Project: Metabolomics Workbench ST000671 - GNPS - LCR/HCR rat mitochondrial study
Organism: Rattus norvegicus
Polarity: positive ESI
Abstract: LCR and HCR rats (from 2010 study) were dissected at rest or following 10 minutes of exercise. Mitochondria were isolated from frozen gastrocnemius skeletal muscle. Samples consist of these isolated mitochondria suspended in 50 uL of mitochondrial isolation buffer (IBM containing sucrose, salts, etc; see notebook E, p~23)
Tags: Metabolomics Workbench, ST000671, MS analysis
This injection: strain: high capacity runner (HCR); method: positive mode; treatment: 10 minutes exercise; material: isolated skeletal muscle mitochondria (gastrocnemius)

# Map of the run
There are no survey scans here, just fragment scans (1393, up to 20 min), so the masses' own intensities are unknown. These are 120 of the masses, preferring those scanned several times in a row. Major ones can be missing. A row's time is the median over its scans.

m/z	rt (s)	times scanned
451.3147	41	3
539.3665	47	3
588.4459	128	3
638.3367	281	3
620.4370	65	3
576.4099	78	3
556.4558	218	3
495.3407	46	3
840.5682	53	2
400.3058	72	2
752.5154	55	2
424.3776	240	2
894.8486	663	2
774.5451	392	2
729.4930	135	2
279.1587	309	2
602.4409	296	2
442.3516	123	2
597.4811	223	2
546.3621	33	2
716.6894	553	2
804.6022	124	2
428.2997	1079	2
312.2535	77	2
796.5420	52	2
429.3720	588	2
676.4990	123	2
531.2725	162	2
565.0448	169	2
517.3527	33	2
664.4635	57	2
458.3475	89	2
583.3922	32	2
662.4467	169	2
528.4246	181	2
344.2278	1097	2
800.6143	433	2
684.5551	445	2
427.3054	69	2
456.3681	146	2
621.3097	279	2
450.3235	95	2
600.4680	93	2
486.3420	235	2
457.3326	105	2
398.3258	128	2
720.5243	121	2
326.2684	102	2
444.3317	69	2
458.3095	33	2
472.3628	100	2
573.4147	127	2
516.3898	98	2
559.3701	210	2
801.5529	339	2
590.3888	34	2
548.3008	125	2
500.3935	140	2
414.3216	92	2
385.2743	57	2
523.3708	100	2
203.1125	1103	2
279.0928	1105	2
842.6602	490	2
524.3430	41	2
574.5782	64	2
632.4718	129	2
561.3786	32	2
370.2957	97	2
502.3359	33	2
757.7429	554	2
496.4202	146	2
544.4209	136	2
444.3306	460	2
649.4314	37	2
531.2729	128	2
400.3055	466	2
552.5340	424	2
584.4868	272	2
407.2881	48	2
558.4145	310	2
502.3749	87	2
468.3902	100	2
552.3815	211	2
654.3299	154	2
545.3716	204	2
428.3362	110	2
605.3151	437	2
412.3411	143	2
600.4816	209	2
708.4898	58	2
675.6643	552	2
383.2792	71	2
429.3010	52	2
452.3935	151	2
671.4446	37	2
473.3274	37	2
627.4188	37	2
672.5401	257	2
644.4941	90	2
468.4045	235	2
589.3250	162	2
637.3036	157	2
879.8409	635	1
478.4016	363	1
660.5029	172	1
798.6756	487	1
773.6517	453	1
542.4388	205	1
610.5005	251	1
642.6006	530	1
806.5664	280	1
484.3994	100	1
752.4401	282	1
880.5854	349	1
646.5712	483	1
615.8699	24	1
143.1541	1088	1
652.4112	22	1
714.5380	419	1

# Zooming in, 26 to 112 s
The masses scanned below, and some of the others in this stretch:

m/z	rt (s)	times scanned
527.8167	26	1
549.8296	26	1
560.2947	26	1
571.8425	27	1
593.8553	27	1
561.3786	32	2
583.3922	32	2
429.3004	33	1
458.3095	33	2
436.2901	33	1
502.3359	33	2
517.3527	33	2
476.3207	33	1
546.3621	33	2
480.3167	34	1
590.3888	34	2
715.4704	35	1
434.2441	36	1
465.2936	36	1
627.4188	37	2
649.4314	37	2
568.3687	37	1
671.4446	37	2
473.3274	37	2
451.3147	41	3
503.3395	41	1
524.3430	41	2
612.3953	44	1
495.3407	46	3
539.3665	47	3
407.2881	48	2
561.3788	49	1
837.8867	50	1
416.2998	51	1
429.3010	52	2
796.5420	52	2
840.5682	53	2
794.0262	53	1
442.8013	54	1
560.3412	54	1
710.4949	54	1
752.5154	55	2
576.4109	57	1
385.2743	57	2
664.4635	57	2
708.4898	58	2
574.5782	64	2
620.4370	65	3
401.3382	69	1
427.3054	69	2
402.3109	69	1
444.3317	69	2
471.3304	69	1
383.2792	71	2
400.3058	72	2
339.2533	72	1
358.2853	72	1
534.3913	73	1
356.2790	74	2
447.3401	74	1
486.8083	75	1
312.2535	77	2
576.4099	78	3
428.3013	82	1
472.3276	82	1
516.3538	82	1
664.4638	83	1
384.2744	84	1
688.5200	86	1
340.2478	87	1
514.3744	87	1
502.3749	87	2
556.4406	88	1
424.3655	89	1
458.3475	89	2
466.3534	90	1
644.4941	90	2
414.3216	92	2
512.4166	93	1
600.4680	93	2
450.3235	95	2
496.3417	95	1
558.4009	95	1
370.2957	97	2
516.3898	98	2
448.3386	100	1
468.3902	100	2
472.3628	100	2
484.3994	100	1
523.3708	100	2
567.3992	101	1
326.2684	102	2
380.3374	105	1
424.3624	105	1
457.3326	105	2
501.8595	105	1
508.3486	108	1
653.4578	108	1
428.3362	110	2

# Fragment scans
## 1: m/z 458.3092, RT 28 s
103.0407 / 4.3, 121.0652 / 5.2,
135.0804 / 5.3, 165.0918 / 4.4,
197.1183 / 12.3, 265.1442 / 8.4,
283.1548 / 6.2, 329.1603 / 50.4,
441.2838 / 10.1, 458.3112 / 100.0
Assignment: C24H44NO7+; most likely C24H40O7 as [M+NH4]+. No structure assigned. (p = 0.80).
Candidates for C24H40O7 [M+NH4]+, with the chance of each:
- CC(C)(C)CC(C)(C)c1ccc(OCCOCCOCCOCCOCC(=O)O)cc1 (in silico): 0.12
- CCCCCC(C)(C)c1ccc(OCCOCCOCCOCCOCC(=O)O)cc1: 0.10
- not listed: 0.78
Fragment ions:
- m/z 458.3112 C24H44NO7+ precursor
- m/z 441.2838 C24H41O7+ (NH3 lost)
- m/z 329.1603 C16H25O7+
- m/z 283.1548 C15H23O5+
- m/z 197.1183 C11H17O3+
- m/z 165.0918 C10H13O2+
- m/z 135.0804 C9H11O+
- m/z 121.0652 C8H9O+

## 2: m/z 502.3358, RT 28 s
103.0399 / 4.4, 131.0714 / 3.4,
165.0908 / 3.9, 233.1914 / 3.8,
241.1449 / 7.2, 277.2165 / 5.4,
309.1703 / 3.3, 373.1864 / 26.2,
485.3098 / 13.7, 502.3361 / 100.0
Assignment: [M+NH4]+ of C26H44O8; best candidate, uncertain: CC(C)(C)CC(C)(C)c1ccc(OCCOCCOCCOCCOCCOCC(=O)O)cc1. (p = 0.56). Class: Benzene and substituted derivatives.
Candidates for C26H44O8 [M+NH4]+, with the chance of each:
- CC(C)(C)CC(C)(C)c1ccc(OCCOCCOCCOCCOCCOCC(=O)O)cc1: 0.56
- CCCCCCCCc1ccc(OCCOCCOCCOCCOCCOCC(=O)O)cc1: 0.09
- CCCCCC(C)(C)c1ccc(OCCOCCOCCOCCOCCOCC(=O)O)cc1: 0.08
- not listed: 0.27
Fragment ions:
- m/z 502.3361 C26H48NO8+ precursor
- m/z 485.3098 C26H45O8+ (NH3 lost)
- m/z 373.1864 C18H29O8+
- m/z 277.2165 C18H29O2+
- m/z 241.1449 C13H21O4+
- m/z 233.1914 C16H25O+
- m/z 165.0908 C10H13O2+
- m/z 131.0714 C6H11O3+
- m/z 103.0399 C4H7O3+

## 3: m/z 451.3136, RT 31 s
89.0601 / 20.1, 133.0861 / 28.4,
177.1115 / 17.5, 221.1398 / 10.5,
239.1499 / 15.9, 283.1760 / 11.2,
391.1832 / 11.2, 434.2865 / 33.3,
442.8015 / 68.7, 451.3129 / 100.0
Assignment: Precursor loses NH3 to 434.2865. Fragments with one fitting formula: 89.0601 C4H9O2+. Possible markers: 89.0601 (polyethylene glycol unit).

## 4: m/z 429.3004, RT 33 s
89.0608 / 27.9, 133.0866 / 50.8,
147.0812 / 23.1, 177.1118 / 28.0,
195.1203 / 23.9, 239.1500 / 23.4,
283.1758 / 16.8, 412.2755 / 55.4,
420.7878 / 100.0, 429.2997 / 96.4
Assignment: Precursor loses NH3 to 412.2755. Fragments with one fitting formula: 133.0866 C6H13O3+, 89.0608 C4H9O2+. Possible markers: 133.0866 (polyethylene glycol unit), 89.0608 (polyethylene glycol unit).

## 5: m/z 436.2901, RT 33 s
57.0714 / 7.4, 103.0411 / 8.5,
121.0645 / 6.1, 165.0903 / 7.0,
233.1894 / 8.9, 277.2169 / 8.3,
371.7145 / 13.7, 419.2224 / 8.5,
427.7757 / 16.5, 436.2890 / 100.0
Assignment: Not annotated.

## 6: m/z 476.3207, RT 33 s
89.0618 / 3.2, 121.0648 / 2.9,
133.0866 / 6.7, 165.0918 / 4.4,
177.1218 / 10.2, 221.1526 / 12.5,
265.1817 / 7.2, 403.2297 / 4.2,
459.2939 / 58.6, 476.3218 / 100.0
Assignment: Best ion formula, uncertain: C24H46NO8+. This ion alone may not settle the call. (p = 0.76).
Fragment ions:
- m/z 476.3218 C24H46NO8+ precursor
- m/z 459.2939 C24H43O8+ (NH3 lost)
- m/z 221.1526 C14H21O2+
- m/z 165.0918 C10H13O2+
- m/z 133.0866 C6H13O3+
- m/z 121.0648 C8H9O+

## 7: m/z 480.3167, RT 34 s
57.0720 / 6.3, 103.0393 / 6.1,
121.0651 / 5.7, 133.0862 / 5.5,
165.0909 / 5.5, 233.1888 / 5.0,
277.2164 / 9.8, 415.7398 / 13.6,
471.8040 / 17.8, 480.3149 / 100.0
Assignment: Fragments with one fitting formula: 103.0393 C4H7O3+.

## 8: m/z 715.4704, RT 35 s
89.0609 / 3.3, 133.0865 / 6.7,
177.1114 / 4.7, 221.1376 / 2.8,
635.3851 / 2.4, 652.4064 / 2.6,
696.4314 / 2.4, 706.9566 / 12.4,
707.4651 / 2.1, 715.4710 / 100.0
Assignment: Fragments with one fitting formula: 133.0865 C6H13O3+, 89.0609 C4H9O2+. Possible markers: 133.0865 (polyethylene glycol unit), 89.0609 (polyethylene glycol unit).

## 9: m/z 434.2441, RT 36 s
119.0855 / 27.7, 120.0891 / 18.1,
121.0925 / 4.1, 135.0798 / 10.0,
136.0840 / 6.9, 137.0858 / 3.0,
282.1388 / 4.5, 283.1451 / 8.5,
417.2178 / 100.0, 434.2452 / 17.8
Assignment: Precursor loses NH3 to 417.2178. Fragments with one fitting formula: 119.0855 C9H11+.

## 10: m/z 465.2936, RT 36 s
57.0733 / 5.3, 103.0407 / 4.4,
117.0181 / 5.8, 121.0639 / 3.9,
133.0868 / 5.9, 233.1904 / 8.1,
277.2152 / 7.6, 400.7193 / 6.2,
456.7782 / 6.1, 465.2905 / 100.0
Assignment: Fragments with one fitting formula: 133.0868 C6H13O3+. Possible markers: 133.0868 (polyethylene glycol unit).

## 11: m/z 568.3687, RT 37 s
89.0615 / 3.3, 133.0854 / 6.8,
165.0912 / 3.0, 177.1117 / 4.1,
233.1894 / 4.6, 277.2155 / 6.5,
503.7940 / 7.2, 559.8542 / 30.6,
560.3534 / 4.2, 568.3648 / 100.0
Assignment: No confident match or formula.

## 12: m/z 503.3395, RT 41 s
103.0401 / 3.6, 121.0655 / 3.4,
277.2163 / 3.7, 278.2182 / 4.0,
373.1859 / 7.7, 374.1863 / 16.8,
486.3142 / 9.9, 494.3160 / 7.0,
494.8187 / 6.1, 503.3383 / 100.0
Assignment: Precursor loses NH3 to 486.3142. Fragments with one fitting formula: 121.0655 C8H9O+, 103.0401 C4H7O3+.

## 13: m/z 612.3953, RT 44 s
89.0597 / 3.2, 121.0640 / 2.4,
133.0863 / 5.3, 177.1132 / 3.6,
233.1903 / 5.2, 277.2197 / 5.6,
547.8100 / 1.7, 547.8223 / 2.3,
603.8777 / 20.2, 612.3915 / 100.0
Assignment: Fragments with one fitting formula: 89.0597 C4H9O2+. Possible markers: 89.0597 (polyethylene glycol unit).

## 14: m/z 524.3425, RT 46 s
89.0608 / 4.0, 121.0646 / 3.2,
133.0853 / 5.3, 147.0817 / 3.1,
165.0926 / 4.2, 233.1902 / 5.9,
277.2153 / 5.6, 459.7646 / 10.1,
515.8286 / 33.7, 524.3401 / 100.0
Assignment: Fragments with one fitting formula: 89.0608 C4H9O2+.

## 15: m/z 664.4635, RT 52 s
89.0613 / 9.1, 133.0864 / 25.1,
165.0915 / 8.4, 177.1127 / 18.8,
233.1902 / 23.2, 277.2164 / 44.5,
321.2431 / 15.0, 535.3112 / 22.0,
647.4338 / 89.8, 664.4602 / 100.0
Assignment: C34H66NO11+; most likely C34H62O11 as [M+NH4]+. No structure assigned. (p = 0.94). Class: Benzene and substituted derivatives.
Candidates for C34H62O11 [M+NH4]+, with the chance of each:
- Oxtoxynol-10, CC(C)(C)CC(C)(C)c1ccc(OCCOCCOCCOCCOCCOCCOCCOCCOCCOCCO)cc1: 0.48
- not listed: 0.52
Fragment ions:
- m/z 664.4602 C34H66NO11+ precursor
- m/z 647.4338 C34H63O11+ (NH3 lost)
- m/z 535.3112 C26H47O11+
- m/z 321.2431 C20H33O3+
- m/z 277.2164 C18H29O2+
- m/z 233.1902 C16H25O+
- m/z 177.1127 C8H17O4+
- m/z 165.0915 C10H13O2+
- m/z 133.0864 C6H13O3+

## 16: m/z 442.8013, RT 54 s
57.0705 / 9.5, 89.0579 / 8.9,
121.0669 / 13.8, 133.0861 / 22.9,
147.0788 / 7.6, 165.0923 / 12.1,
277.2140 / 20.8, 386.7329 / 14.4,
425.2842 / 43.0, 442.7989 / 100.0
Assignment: Fragments with one fitting formula: 165.0923 C10H13O2+, 57.0705 C4H9+.

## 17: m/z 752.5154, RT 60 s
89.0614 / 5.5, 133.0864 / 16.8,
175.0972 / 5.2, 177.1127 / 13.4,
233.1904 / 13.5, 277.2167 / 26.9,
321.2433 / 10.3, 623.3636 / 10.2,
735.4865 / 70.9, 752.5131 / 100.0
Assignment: C38H74NO13+; most likely C38H70O13 as [M+NH4]+. No structure assigned. (p = 0.96).
Candidates for C38H70O13 [M+NH4]+, with the chance of each:
- CC(C)(C)CC(C)(C)c1ccc(OCCOCCOCCOCCOCCOCCOCCOCCOCCOCCOCCOCCO)cc1: 0.48
- CCCCCCCCc1ccc(OCCOCCOCCOCCOCCOCCOCCOCCOCCOCCOCCOCCO)cc1: 0.07
- not listed: 0.45
Fragment ions:
- m/z 752.5131 C38H74NO13+ precursor
- m/z 735.4865 C38H71O13+ (NH3 lost)
- m/z 623.3636 C30H55O13+
- m/z 321.2433 C20H33O3+
- m/z 277.2167 C18H29O2+
- m/z 233.1904 C16H25O+
- m/z 177.1127 C8H17O4+
- m/z 175.0972 C8H15O4+
- m/z 133.0864 C6H13O3+

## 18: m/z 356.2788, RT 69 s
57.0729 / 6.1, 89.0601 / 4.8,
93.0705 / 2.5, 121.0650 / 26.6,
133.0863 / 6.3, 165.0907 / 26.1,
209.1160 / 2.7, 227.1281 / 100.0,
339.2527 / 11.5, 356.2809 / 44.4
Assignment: Composition C20H38NO4+; not identified further. (p = 1.00). Class: Benzene and substituted derivatives.
Fragment ions:
- m/z 356.2809 C20H38NO4+ precursor
- m/z 339.2527 C20H35O4+ (NH3 lost)
- m/z 227.1281 C12H19O4+
- m/z 165.0907 C10H13O2+
- m/z 121.0650 C8H9O+

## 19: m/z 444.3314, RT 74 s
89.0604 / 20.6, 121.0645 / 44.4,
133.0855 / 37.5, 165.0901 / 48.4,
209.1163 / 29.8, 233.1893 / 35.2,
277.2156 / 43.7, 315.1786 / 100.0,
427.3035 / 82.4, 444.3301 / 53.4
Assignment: C24H46NO6+; most likely C24H42O6 as [M+NH4]+. No structure assigned. (p = 0.95). Class: Benzene and substituted derivatives.
Candidates for C24H42O6 [M+NH4]+, with the chance of each:
- CC(C)(C)CC(C)(C)c1ccc(OCCOCCOCCOCCOCCO)cc1: 0.57
- CCCCCC(C)(C)c1ccc(OCCOCCOCCOCCOCCO)cc1: 0.05
- not listed: 0.38
Fragment ions:
- m/z 444.3301 C24H46NO6+ precursor
- m/z 427.3035 C24H43O6+ (NH3 lost)
- m/z 315.1786 C16H27O6+
- m/z 233.1893 C16H25O+
- m/z 209.1163 C12H17O3+
- m/z 121.0645 C8H9O+

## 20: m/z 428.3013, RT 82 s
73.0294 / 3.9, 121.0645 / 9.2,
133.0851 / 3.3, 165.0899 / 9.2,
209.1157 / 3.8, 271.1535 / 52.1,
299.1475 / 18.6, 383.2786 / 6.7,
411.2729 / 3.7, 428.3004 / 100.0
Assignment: C23H42NO6+; most likely C23H38O6 as [M+NH4]+. No structure assigned. (p = 0.91). Class: Benzene and substituted derivatives.
Candidates for C23H38O6 [M+NH4]+, with the chance of each:
- CC(C)(C)CC(C)(C)c1ccc(OCCOCCOCCOCCOC=O)cc1 (in silico): 0.19
- not listed: 0.81
Fragment ions:
- m/z 428.3004 C23H42NO6+ precursor
- m/z 411.2729 C23H39O6+ (NH3 lost)
- m/z 383.2786 C22H39O5+ (CH3NO lost)
- m/z 299.1475 C15H23O6+
- m/z 271.1535 C14H23O5+
- m/z 121.0645 C8H9O+
- m/z 73.0294 C3H5O2+

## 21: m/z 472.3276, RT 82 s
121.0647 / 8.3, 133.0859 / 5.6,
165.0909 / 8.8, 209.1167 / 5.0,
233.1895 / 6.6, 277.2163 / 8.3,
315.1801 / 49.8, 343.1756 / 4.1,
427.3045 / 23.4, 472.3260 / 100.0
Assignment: C25H46NO7+; most likely C25H42O7 as [M+NH4]+. No structure assigned. (p = 0.90). Class: Benzene and substituted derivatives.
Candidates for C25H42O7 [M+NH4]+, with the chance of each:
- CC(C)(C)CC(C)(C)c1ccc(OCCOCCOCCOCCOCCOC=O)cc1 (in silico): 0.19
- CCCCCCCCOCCOCCOCCOCCOCCOc1ccc(C=O)cc1: 0.03
- not listed: 0.78
Fragment ions:
- m/z 472.3260 C25H46NO7+ precursor
- m/z 427.3045 C24H43O6+ (CH3NO lost)
- m/z 343.1756 C17H27O7+
- m/z 315.1801 C16H27O6+
- m/z 277.2163 C18H29O2+
- m/z 233.1895 C16H25O+
- m/z 209.1167 C12H17O3+
- m/z 165.0909 C10H13O2+
- m/z 121.0647 C8H9O+

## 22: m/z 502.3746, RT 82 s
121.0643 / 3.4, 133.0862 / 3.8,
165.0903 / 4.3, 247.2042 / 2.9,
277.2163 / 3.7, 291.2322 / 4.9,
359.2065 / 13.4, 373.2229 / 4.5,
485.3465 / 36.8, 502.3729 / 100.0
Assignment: C27H52NO7+; most likely C27H48O7 as [M+NH4]+. No structure assigned. (p = 0.88). Class: Benzene and substituted derivatives.
Candidates for C27H48O7 [M+NH4]+, with the chance of each:
- CCCCCCC(C)(C)c1ccc(OCCOCCOCCOCCOCCOCCO)cc1: 0.13
- CCCCCCCCCc1ccc(OCCOCCOCCOCCOCCOCCO)cc1: 0.12
- not listed: 0.75
Fragment ions:
- m/z 502.3729 C27H52NO7+ precursor
- m/z 485.3465 C27H49O7+ (NH3 lost)
- m/z 373.2229 C19H33O7+
- m/z 359.2065 C18H31O7+
- m/z 165.0903 C10H13O2+
- m/z 121.0643 C8H9O+

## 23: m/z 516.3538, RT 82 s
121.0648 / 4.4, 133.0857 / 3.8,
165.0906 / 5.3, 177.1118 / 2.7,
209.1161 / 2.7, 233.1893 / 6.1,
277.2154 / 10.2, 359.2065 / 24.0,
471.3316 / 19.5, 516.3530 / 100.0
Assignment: Best ion formula, uncertain: C27H50NO8+. (p = 0.69).
Candidates for C27H46O8 [M+NH4]+, with the chance of each:
- CC(C)(C)CC(C)(C)c1ccc(OCCOCCOCCOCCOCCOCCOC=O)cc1 (in silico): 0.17
- not listed: 0.83
Fragment ions:
- m/z 516.3530 C27H50NO8+ precursor
- m/z 471.3316 C26H47O7+ (CH3NO lost)
- m/z 359.2065 C18H31O7+
- m/z 277.2154 C18H29O2+
- m/z 233.1893 C16H25O+
- m/z 165.0906 C10H13O2+
- m/z 121.0648 C8H9O+

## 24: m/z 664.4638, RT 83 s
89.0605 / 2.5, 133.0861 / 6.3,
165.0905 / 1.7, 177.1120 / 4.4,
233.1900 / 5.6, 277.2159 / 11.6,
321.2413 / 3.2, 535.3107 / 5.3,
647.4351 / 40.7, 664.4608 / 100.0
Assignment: C34H66NO11+; most likely C34H62O11 as [M+NH4]+. No structure assigned. (p = 0.94). Class: Benzene and substituted derivatives.
Candidates for C34H62O11 [M+NH4]+, with the chance of each:
- Oxtoxynol-10, CC(C)(C)CC(C)(C)c1ccc(OCCOCCOCCOCCOCCOCCOCCOCCOCCOCCO)cc1: 0.48
- not listed: 0.52
Fragment ions:
- m/z 664.4608 C34H66NO11+ precursor
- m/z 647.4351 C34H63O11+ (NH3 lost)
- m/z 535.3107 C26H47O11+
- m/z 321.2413 C20H33O3+
- m/z 277.2159 C18H29O2+
- m/z 233.1900 C16H25O+
- m/z 177.1120 C8H17O4+
- m/z 165.0905 C10H13O2+
- m/z 133.0861 C6H13O3+
- m/z 89.0605 C4H9O2+

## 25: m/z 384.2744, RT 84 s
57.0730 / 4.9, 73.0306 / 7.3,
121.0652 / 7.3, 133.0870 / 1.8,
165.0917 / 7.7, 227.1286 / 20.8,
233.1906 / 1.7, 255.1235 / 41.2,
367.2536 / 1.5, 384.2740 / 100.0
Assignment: Formula candidates: C21H38NO5+, score 0.76. If C21H38NO5+: assigned ions: 255.1235 C13H19O5+, 233.1906 C16H25O+, 227.1286 C12H19O4+, 165.0917 C10H13O2+, 121.0652 C8H9O+. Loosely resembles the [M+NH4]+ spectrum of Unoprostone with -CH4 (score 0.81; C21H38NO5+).

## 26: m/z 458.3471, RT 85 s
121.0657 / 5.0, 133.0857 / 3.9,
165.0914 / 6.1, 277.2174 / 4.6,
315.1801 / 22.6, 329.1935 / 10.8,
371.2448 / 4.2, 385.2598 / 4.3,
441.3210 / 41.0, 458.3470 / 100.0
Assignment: [M+NH4]+ of C25H44O6; best candidate, uncertain: COCCOCCOCCOCCOCCOc1ccc(C(C)(C)CC(C)(C)C)cc1. (p = 0.56). Class: Benzene and substituted derivatives.
Candidates for C25H44O6 [M+NH4]+, with the chance of each:
- COCCOCCOCCOCCOCCOc1ccc(C(C)(C)CC(C)(C)C)cc1: 0.56
- CCCCCCC(C)(C)c1ccc(OCCOCCOCCOCCOCCO)cc1: 0.04
- CCC(C)(C)CC(C)(C)c1ccc(OCCOCCOCCOCCOCCO)cc1 (in silico): 0.03
- not listed: 0.37
Fragment ions:
- m/z 458.3470 C25H48NO6+ precursor
- m/z 441.3210 C25H45O6+ (NH3 lost)
- m/z 385.2598 C21H37O6+ (C4H11N lost)
- m/z 371.2448 C20H35O6+ (C5H13N lost)
- m/z 315.1801 C16H27O6+
- m/z 165.0914 C10H13O2+
- m/z 121.0657 C8H9O+

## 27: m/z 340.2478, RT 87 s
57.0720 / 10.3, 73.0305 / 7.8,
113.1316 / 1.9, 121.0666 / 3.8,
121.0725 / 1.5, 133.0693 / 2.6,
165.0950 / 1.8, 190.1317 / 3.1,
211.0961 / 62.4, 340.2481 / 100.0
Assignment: Formula candidates: C19H34NO4+, score 0.50.

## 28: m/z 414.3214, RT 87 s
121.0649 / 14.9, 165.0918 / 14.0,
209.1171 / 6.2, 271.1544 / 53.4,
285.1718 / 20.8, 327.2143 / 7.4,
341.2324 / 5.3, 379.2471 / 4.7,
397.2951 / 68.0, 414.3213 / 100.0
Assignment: C23H44NO5+; most likely C23H40O5 as [M+NH4]+. No structure assigned. (p = 0.94). Class: Benzene and substituted derivatives.
Candidates for C23H40O5 [M+NH4]+, with the chance of each:
- COCCOCCOCCOCCOc1ccc(C(C)(C)CC(C)(C)C)cc1 (in silico): 0.19
- nonoxynol 4, CCCCCCCCCc1ccc(OCCOCCOCCOCCO)cc1: 0.04
- not listed: 0.77
Fragment ions:
- m/z 414.3213 C23H44NO5+ precursor
- m/z 397.2951 C23H41O5+ (NH3 lost)
- m/z 341.2324 C19H33O5+ (C4H11N lost)
- m/z 285.1718 C15H25O5+
- m/z 271.1544 C14H23O5+
- m/z 209.1171 C12H17O3+
- m/z 165.0918 C10H13O2+
- m/z 121.0649 C8H9O+

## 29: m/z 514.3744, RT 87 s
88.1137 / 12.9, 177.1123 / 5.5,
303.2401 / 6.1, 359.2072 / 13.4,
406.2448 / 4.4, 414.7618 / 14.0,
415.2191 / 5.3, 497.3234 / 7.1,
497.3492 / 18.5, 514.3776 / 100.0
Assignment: Precursor loses NH3 to 497.3492.

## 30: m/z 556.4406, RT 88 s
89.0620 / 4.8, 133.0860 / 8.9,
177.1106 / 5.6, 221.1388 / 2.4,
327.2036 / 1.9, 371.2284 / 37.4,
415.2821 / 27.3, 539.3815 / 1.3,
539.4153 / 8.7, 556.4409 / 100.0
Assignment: Tentatively Octaethylene glycol monododecyl ether, CCCCCCCCCCCCOCCOCCOCCOCCOCCOCCOCCOCCO or a related isomer (C28H58O9, [M+NH4]+). (p = 0.70). Class: Organooxygen compounds.
Fragment ions:
- m/z 556.4409 C28H62NO9+ precursor
- m/z 539.4153 C28H59O9+ (NH3 lost)
- m/z 371.2284 C16H35O9+
- m/z 327.2036 C14H31O8+
- m/z 221.1388 C10H21O5+
- m/z 133.0860 C6H13O3+

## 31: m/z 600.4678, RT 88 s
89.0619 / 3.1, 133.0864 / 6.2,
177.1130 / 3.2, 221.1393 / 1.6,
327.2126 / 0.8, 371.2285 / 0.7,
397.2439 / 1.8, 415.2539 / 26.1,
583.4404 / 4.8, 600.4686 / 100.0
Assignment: Likely Polidocanol, CCCCCCCCCCCCOCCOCCOCCOCCOCCOCCOCCOCCOCCO or a close isomer (C30H62O10, [M+NH4]+). (p = 0.85). Class: Organooxygen compounds.
Fragment ions:
- m/z 600.4686 C30H66NO10+ precursor
- m/z 583.4404 C30H63O10+ (NH3 lost)
- m/z 415.2539 C18H39O10+
- m/z 221.1393 C10H21O5+
- m/z 177.1130 C8H17O4+
- m/z 133.0864 C6H13O3+

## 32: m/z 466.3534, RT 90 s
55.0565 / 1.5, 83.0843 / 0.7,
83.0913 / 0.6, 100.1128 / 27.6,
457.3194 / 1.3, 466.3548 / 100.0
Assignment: Fragments with one fitting formula: 100.1128 C6H14N+. Formula candidates: C27H48NO5+, score 0.35.

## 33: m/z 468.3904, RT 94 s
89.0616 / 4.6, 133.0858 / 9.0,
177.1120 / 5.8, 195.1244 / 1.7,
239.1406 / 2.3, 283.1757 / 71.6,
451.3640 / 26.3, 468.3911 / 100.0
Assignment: C24H54NO7+; most likely C24H50O7 as [M+NH4]+. No structure assigned. (p = 0.98). Class: Organooxygen compounds.
Candidates for C24H50O7 [M+NH4]+, with the chance of each:
- Hexaethylene glycol monododecyl ether, CCCCCCCCCCCCOCCOCCOCCOCCOCCOCCO: 0.45
- CCCCCCCCCCC(C)OCCOCCOCCOCCOCCOCCO (in silico): 0.04
- CCCCCCCC(CCCC)OCCOCCOCCOCCOCCOCCO: 0.03
- not listed: 0.48
Fragment ions:
- m/z 468.3911 C24H54NO7+ precursor
- m/z 451.3640 C24H51O7+ (NH3 lost)
- m/z 283.1757 C12H27O7+

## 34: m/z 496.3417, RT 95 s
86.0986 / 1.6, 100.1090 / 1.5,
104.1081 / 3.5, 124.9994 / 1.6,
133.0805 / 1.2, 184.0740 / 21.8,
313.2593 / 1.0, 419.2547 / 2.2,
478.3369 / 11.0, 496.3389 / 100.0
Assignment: lysophosphatidylcholine; LPC 16:0; C24H50NO7P; [M+H]+.
Fragment ions:
- m/z 496.3389 C24H51NO7P+ precursor
- m/z 419.2547 C21H40O6P+
- m/z 184.0740 C5H15NO4P+
- m/z 124.9994 C2H6O4P+
- m/z 104.1081 C5H14NO+

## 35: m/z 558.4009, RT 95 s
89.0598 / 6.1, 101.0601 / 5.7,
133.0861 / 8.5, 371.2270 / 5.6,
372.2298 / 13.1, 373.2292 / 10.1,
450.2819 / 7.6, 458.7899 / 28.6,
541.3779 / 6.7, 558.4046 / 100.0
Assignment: Precursor loses NH3 to 541.3779. Fragments with one fitting formula: 89.0598 C4H9O2+. Possible markers: 89.0598 (polyethylene glycol unit).

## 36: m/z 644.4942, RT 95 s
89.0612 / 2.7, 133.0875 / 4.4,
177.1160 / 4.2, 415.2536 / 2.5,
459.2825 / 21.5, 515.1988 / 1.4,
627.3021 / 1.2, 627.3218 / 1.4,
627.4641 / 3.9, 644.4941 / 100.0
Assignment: Tentatively CCCCCCCCCCCCOCCOCCOCCOCCOCCOCCOCCOCCOCCOCCO or a related isomer (C32H66O11, [M+NH4]+). (p = 0.51). Class: Organooxygen compounds.
Candidates for C32H66O11 [M+NH4]+, with the chance of each:
- CCCCCCCCCCCCOCCOCCOCCOCCOCCOCCOCCOCCOCCOCCO: 0.35
- CCCCCCCCCCC(C)OCCOCCOCCOCCOCCOCCOCCOCCOCCOCCO (in silico): 0.03
- not listed: 0.62
Fragment ions:
- m/z 644.4941 C32H70NO11+ precursor
- m/z 459.2825 C20H43O11+
- m/z 415.2536 C18H39O10+
- m/z 177.1160 C11H15NO+•

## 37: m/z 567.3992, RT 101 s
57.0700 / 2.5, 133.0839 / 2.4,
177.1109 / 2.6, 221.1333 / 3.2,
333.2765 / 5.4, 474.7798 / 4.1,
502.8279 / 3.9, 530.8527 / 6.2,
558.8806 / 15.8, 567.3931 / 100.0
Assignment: Fragments with one fitting formula: 57.0700 C4H9+.

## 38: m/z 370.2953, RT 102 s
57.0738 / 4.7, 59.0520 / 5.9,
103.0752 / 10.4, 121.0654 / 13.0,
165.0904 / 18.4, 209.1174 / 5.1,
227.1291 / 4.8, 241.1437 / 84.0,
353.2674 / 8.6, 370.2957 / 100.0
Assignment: Likely COCCOCCOCCOc1ccc(C(C)(C)CC(C)(C)C)cc1 (C21H36O4, [M+NH4]+). (p = 0.75).
Candidates for C21H36O4 [M+NH4]+, with the chance of each:
- COCCOCCOCCOc1ccc(C(C)(C)CC(C)(C)C)cc1: 0.75
- not listed: 0.25
Fragment ions:
- m/z 370.2957 C21H40NO4+ precursor
- m/z 353.2674 C21H37O4+ (NH3 lost)
- m/z 241.1437 C13H21O4+ (piece *c1ccc(OCCOCCOCCOC)cc1)
- m/z 227.1291 C12H19O4+
- m/z 165.0904 C10H13O2+
- m/z 121.0654 C8H9O+
- m/z 103.0752 C5H11O2+ (piece *CCOCCOC)

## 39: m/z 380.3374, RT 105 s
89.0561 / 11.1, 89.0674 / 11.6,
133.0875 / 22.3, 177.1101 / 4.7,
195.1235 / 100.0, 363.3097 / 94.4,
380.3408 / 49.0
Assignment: Likely 3,6,9,12-Tetraoxatetracosan-1-ol, CCCCCCCCCCCCOCCOCCOCCOCCO or a close isomer (C20H42O5, [M+NH4]+). (p = 0.79). Class: Organooxygen compounds.
Fragment ions:
- m/z 380.3408 C20H46NO5+ precursor
- m/z 363.3097 C20H43O5+ (NH3 lost)
- m/z 195.1235 C8H19O5+

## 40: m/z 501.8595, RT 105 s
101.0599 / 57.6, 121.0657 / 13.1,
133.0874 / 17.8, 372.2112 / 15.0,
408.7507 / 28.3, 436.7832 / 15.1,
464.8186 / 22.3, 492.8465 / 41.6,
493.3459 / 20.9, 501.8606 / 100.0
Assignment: Fragments with one fitting formula: 121.0657 C8H9O+.

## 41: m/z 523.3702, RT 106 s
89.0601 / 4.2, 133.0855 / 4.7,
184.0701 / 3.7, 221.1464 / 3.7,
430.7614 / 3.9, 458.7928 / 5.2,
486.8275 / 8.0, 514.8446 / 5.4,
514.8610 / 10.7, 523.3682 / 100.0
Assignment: Fragments with one fitting formula: 89.0601 C4H9O2+. Possible markers: 89.0601 (polyethylene glycol unit).

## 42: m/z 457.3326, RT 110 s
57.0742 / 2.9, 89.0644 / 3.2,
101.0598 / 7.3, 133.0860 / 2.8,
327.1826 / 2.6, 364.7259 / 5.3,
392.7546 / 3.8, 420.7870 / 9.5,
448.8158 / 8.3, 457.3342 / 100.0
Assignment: No confident match or formula.

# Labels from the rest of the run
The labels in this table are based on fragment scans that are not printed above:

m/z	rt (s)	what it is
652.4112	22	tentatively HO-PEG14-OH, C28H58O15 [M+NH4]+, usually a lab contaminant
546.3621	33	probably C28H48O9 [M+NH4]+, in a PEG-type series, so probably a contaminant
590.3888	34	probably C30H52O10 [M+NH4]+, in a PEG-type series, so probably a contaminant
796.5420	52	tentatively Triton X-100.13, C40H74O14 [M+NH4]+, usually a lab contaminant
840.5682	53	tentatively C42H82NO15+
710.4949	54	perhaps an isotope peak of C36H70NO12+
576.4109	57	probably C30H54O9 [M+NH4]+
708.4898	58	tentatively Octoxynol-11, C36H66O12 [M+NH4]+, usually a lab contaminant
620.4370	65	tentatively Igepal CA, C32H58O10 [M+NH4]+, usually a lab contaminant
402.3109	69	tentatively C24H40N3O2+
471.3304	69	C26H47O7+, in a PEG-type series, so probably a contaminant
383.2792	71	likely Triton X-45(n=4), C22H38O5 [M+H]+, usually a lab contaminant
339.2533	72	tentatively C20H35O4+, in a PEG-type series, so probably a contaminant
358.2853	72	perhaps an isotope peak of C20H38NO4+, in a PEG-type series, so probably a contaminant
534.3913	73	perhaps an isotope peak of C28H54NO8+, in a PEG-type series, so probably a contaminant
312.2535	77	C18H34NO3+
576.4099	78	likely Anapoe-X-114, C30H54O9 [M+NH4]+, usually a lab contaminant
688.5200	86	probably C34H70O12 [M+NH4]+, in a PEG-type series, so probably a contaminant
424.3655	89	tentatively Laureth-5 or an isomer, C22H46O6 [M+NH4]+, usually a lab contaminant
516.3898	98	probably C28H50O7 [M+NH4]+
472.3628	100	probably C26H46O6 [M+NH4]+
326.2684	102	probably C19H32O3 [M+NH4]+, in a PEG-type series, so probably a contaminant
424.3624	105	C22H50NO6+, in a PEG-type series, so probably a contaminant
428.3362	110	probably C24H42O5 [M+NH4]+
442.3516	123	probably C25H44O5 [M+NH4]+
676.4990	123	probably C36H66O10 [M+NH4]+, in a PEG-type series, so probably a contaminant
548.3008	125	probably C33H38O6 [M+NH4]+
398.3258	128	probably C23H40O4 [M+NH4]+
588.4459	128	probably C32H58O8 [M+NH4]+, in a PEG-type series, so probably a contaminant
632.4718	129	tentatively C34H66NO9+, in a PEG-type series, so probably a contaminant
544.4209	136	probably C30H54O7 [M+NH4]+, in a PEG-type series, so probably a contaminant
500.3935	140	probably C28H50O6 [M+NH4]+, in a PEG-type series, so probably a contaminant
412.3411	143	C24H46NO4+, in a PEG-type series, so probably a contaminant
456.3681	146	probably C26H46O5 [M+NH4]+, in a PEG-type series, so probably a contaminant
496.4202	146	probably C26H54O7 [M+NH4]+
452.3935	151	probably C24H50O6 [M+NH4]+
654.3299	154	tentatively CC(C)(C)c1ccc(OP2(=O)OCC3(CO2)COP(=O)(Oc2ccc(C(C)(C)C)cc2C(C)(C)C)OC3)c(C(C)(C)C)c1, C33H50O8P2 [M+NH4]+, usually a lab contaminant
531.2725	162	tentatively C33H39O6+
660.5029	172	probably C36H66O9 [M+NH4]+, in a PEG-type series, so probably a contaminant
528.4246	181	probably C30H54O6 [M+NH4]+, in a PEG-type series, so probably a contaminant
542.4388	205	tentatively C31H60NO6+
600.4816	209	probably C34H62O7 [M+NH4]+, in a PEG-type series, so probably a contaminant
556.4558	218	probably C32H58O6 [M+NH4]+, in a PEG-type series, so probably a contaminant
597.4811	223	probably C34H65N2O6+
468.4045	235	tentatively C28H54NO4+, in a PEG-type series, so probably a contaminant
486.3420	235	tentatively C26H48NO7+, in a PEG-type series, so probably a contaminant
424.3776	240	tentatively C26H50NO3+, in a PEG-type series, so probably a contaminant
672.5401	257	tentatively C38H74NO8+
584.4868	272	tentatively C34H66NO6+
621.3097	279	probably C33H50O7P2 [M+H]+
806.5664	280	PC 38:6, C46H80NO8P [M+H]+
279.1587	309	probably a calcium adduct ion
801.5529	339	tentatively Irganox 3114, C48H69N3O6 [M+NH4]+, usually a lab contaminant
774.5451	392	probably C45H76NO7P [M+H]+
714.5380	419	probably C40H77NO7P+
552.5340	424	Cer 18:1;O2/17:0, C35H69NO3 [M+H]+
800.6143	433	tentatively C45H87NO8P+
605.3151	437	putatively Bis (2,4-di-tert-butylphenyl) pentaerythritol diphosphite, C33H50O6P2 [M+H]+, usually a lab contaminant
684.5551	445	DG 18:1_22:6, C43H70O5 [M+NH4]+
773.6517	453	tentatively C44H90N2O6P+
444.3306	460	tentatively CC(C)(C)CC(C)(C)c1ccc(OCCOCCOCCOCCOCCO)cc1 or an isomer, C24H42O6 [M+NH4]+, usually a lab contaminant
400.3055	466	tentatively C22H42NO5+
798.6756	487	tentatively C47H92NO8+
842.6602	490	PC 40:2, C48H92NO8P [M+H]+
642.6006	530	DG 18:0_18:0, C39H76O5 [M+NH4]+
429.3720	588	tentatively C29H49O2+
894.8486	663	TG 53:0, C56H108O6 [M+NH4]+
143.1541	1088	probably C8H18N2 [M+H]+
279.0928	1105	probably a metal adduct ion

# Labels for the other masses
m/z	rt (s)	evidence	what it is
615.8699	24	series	probably a PEG-type polymer or detergent, in a series 44.026 Da apart in neutral mass
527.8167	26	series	probably a PEG-type polymer or detergent, in a series 44.026 Da apart in neutral mass
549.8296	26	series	probably a PEG-type polymer or detergent, in a series 44.026 Da apart in neutral mass
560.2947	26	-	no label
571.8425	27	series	probably a PEG-type polymer or detergent, in a series 44.026 Da apart in neutral mass
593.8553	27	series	probably a PEG-type polymer or detergent, in a series 44.026 Da apart in neutral mass
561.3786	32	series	probably a PEG-type polymer or detergent, in a series 44.026 Da apart in neutral mass
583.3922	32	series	probably a PEG-type polymer or detergent, in a series 44.026 Da apart in neutral mass
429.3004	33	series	probably a PEG-type polymer or detergent, in a series 44.026 Da apart in neutral mass
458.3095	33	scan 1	probably C24H40O7 [M+NH4]+, in a PEG-type series, so probably a contaminant
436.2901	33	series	probably a PEG-type polymer or detergent, in a series 44.026 Da apart in neutral mass
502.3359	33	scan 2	tentatively CC(C)(C)CC(C)(C)c1ccc(OCCOCCOCCOCCOCCOCC(=O)O)cc1, C26H44O8 [M+NH4]+, usually a lab contaminant
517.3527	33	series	probably a PEG-type polymer or detergent, in a series 44.026 Da apart in neutral mass
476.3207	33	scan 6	tentatively C24H46NO8+
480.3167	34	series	probably a PEG-type polymer or detergent, in a series 44.026 Da apart in neutral mass
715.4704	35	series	probably a PEG-type polymer or detergent, in a series 44.026 Da apart in neutral mass
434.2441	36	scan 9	no label
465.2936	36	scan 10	no label
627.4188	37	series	probably a PEG-type polymer or detergent, in a series 44.026 Da apart in neutral mass
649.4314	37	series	probably a PEG-type polymer or detergent, in a series 44.026 Da apart in neutral mass
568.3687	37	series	probably a PEG-type polymer or detergent, in a series 44.026 Da apart in neutral mass
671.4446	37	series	probably a PEG-type polymer or detergent, in a series 44.026 Da apart in neutral mass
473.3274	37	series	probably a PEG-type polymer or detergent, in a series 44.026 Da apart in neutral mass
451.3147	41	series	probably a PEG-type polymer or detergent, in a series 44.026 Da apart in neutral mass
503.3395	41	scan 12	no label
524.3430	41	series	probably a PEG-type polymer or detergent, in a series 44.026 Da apart in neutral mass
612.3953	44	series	probably a PEG-type polymer or detergent, in a series 44.026 Da apart in neutral mass
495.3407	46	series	probably a PEG-type polymer or detergent, in a series 44.026 Da apart in neutral mass
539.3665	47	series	probably a PEG-type polymer or detergent, in a series 44.026 Da apart in neutral mass
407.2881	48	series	probably a PEG-type polymer or detergent, in a series 44.026 Da apart in neutral mass
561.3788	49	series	probably a PEG-type polymer or detergent, in a series 44.026 Da apart in neutral mass
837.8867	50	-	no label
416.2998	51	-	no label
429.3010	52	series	probably a PEG-type polymer or detergent, in a series 44.026 Da apart in neutral mass
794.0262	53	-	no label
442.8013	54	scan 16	no label
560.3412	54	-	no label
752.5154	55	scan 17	probably C38H70O13 [M+NH4]+
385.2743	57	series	probably a PEG-type polymer or detergent, in a series 44.026 Da apart in neutral mass
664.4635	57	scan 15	probably C34H62O11 [M+NH4]+
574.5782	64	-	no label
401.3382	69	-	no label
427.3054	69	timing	probably [M+H]+ of the molecule that gives 444.3317 (C24H42O6)
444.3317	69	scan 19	probably C24H42O6 [M+NH4]+
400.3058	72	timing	probably [M+NH4]+ of the molecule that gives 383.2792 (likely Triton X-45(n=4)), usually a lab contaminant
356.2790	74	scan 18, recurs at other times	C20H38NO4+ (perhaps background, or a peak's tail)
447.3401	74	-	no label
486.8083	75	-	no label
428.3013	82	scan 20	probably C23H38O6 [M+NH4]+, in a PEG-type series, so probably a contaminant
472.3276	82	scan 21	probably C25H42O7 [M+NH4]+, in a PEG-type series, so probably a contaminant
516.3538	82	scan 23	tentatively C27H50NO8+, in a PEG-type series, so probably a contaminant
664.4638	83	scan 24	probably C34H62O11 [M+NH4]+
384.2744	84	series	probably a PEG-type polymer or detergent, in a series 44.026 Da apart in neutral mass
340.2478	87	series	probably a PEG-type polymer or detergent, in a series 44.026 Da apart in neutral mass
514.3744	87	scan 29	no label
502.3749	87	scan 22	probably C27H48O7 [M+NH4]+, in a PEG-type series, so probably a contaminant
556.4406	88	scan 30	tentatively Octaethylene glycol monododecyl ether or an isomer, C28H58O9 [M+NH4]+, usually a lab contaminant
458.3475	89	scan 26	tentatively COCCOCCOCCOCCOCCOc1ccc(C(C)(C)CC(C)(C)C)cc1, C25H44O6 [M+NH4]+, usually a lab contaminant
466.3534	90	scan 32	no label
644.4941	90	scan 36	tentatively CCCCCCCCCCCCOCCOCCOCCOCCOCCOCCOCCOCCOCCOCCO or an isomer, C32H66O11 [M+NH4]+, usually a lab contaminant
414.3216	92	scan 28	probably C23H40O5 [M+NH4]+, in a PEG-type series, so probably a contaminant
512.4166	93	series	probably a PEG-type polymer or detergent, in a series 44.026 Da apart in neutral mass
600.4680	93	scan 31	likely Polidocanol or an isomer, C30H62O10 [M+NH4]+, usually a lab contaminant
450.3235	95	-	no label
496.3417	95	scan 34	LPC 16:0, C24H50NO7P [M+H]+
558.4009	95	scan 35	no label
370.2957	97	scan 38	likely COCCOCCOCCOc1ccc(C(C)(C)CC(C)(C)C)cc1, C21H36O4 [M+NH4]+, usually a lab contaminant
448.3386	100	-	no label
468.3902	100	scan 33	probably C24H50O7 [M+NH4]+, in a PEG-type series, so probably a contaminant
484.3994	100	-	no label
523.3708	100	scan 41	no label
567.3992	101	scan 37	no label
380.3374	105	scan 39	likely 3,6,9,12-Tetraoxatetracosan-1-ol or an isomer, C20H42O5 [M+NH4]+, usually a lab contaminant
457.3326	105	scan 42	no label
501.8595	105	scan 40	no label
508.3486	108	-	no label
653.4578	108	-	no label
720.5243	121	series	probably a PEG-type polymer or detergent, in a series 44.026 Da apart in neutral mass
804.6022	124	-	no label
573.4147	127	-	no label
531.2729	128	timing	probably [M+H]+ of the molecule that gives 548.3008 (C33H38O6)
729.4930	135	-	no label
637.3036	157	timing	probably [M+H]+ of the molecule that gives 654.3299 (C33H50O8P2), usually a lab contaminant
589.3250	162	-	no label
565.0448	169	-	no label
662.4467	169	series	probably a PEG-type polymer or detergent, in a series 44.026 Da apart in neutral mass
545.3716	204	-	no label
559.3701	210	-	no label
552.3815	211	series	probably a PEG-type polymer or detergent, in a series 44.026 Da apart in neutral mass
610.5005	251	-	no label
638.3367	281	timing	probably [M+NH4]+ of the molecule that gives 621.3097 (C33H50O7P2)
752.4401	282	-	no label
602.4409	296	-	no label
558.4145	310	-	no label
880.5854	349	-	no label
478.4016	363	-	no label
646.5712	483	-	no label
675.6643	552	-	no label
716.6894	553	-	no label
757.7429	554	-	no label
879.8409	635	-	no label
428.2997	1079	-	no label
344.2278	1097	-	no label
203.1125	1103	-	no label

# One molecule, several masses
- At 69 s, 2 masses probably come from one molecule, C24H42O6: 444.3317 [M+NH4]+ and 427.3054 [M+H]+.
- At 71 s, 2 masses probably come from one molecule, likely Triton X-45(n=4) (C22H38O5), usually a lab contaminant: 383.2792 [M+H]+ and 400.3058 [M+NH4]+.
- At 125 s, 2 masses probably come from one molecule, C33H38O6: 548.3008 [M+NH4]+ and 531.2729 [M+H]+.
- At 154 s, 2 masses probably come from one molecule, tentatively CC(C)(C)c1ccc(OP2(=O)OCC3(CO2)COP(=O)(Oc2ccc(C(C)(C)C)cc2C(C)(C)C)OC3)c(C(C)(C)C)c1 (C33H50O8P2), usually a lab contaminant: 654.3299 [M+NH4]+ and 637.3036 [M+H]+.
- At 279 s, 2 masses probably come from one molecule, C33H50O7P2: 621.3097 [M+H]+ and 638.3367 [M+NH4]+.